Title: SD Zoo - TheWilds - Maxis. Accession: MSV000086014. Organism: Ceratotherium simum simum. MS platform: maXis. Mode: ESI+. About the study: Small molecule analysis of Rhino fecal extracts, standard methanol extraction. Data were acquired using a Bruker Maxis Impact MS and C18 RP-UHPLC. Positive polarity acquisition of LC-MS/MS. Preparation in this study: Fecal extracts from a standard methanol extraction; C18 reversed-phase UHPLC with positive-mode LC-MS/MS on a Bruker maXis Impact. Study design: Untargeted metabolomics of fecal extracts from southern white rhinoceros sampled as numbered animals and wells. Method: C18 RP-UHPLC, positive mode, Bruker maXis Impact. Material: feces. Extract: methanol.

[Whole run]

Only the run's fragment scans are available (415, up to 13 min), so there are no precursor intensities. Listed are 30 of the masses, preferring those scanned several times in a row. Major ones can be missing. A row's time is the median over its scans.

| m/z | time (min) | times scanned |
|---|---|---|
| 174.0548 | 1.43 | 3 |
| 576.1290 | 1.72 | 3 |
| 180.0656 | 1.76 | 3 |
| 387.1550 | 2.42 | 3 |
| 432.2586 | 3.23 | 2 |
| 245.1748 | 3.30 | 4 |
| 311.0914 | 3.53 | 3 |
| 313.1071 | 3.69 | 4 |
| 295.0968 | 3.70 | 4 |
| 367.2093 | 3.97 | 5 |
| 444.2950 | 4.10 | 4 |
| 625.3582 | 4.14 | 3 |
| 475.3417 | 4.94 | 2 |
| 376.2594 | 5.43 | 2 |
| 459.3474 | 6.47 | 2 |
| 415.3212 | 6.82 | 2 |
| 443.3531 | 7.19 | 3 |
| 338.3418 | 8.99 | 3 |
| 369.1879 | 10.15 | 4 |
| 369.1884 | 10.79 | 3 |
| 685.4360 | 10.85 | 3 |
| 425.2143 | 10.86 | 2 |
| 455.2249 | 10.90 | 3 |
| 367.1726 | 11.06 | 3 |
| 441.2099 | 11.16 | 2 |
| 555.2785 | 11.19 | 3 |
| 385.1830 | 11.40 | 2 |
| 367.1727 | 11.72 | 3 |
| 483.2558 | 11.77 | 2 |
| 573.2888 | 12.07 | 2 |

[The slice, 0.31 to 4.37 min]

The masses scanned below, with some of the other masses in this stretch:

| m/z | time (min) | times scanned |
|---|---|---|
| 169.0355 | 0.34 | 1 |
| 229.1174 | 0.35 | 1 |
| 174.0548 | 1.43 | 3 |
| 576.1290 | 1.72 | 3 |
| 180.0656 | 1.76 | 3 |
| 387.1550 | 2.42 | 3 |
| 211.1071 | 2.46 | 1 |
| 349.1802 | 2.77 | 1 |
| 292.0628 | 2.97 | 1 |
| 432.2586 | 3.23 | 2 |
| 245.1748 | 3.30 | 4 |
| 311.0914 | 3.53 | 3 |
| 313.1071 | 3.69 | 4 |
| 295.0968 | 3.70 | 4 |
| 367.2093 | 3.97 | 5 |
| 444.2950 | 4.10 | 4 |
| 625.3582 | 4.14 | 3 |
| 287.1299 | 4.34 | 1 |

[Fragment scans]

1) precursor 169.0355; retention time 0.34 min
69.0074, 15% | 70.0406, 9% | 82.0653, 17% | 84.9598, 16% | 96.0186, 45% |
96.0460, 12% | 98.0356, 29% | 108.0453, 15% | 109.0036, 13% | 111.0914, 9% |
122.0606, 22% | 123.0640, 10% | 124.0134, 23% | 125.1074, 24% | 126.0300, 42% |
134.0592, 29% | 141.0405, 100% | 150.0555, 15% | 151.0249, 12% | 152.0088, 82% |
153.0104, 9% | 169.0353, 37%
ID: Tentatively Uric acid, O=c1[nH]c(=O)c2[nH]c(O)nc2[nH]1 (C5H4N4O3, [M+H]+). (p = 0.56). Likely class: Imidazopyrimidines.
Peak assignments:
69.0074 C2HN2O+
96.0186 C3H2N3O+
98.0356 C3H4N3O+
109.0036 C4HN2O2+
124.0134 C4H2N3O2+
126.0300 C4H4N3O2+
141.0405 C4H5N4O2+
151.0249 C5H3N4O2+
169.0353 precursor
Structure candidates for C5H4N4O3 [M+H]+, most likely first:
56% Uric acid, O=c1[nH]c(=O)c2[nH]c(O)nc2[nH]1
3% 2,4-dihydro-1H-pyrazolo[4,3-d]pyrimidine-3,5,7-trione, O=c1[nH]c(=O)c2[nH][nH]c(=O)c2[nH]1
41% none of these

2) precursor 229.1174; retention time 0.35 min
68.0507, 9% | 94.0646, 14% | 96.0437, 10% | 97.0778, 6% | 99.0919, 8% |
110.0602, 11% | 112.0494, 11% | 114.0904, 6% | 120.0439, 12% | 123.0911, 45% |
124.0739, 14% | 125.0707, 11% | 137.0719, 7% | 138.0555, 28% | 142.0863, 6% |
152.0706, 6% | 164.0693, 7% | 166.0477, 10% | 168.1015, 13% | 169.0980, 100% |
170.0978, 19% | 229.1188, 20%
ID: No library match. No confident formula. Fragments with one fitting formula: 152.0706 C8H10NO2+, 142.0863 C7H12NO2+, 138.0555 C7H8NO2+, 110.0602 C6H8NO+, 99.0919 C5H11N2+, 94.0646 C6H8N+.

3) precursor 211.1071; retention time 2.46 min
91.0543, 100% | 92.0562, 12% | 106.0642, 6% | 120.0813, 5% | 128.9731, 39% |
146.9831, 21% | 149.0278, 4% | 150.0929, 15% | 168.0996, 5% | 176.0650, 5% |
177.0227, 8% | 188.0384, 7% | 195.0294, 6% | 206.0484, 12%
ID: Tentative composition C10H15N2O3+. This ion alone may not settle the call. Some main peaks are unassigned, so the spectrum may be mixed.

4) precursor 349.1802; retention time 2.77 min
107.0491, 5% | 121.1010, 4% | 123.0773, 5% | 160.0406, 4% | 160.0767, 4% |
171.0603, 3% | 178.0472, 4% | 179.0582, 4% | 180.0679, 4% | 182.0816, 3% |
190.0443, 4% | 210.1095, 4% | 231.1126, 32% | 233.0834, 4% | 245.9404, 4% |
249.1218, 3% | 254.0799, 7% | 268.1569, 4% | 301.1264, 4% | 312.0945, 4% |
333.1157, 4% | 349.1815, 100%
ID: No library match. No confident formula. Fragments with one fitting formula: 121.1010 C9H13+, 107.0491 C7H7O+.

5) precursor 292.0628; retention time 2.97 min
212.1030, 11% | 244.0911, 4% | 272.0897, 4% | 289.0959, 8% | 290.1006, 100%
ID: Tentative composition C12H15NNaO4S+. This ion alone may not settle the call. Some main peaks are unassigned, so the spectrum may be mixed.

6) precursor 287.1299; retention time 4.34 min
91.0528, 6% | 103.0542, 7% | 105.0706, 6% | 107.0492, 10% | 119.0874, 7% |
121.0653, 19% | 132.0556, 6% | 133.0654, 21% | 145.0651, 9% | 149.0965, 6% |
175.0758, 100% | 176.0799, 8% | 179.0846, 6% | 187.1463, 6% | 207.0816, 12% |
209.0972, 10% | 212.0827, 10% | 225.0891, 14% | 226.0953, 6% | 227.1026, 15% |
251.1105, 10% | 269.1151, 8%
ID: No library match. No confident formula. Fragments with one fitting formula: 149.0965 C10H13O+, 121.0653 C8H9O+, 107.0492 C7H7O+, 105.0706 C8H9+, 103.0542 C8H7+.

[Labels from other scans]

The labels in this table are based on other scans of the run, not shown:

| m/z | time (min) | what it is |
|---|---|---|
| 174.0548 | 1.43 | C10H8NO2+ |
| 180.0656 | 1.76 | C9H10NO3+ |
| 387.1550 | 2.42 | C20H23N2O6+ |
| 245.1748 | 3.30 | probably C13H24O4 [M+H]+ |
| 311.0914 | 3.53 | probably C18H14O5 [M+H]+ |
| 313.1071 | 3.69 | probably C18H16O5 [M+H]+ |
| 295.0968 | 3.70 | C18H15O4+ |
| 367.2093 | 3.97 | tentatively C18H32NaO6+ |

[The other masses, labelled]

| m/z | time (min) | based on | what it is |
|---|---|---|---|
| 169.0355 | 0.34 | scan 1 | tentatively Uric acid, C5H4N4O3 [M+H]+ |
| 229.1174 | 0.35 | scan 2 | not assigned |
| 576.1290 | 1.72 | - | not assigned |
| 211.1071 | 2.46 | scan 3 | tentatively C10H15N2O3+ (the spectrum may be mixed) |
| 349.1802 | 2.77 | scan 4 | not assigned |
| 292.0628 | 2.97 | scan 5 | tentatively C12H15NNaO4S+ (the spectrum may be mixed) |
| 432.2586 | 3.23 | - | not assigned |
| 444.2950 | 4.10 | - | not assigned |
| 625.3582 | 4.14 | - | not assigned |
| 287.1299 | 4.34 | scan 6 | not assigned |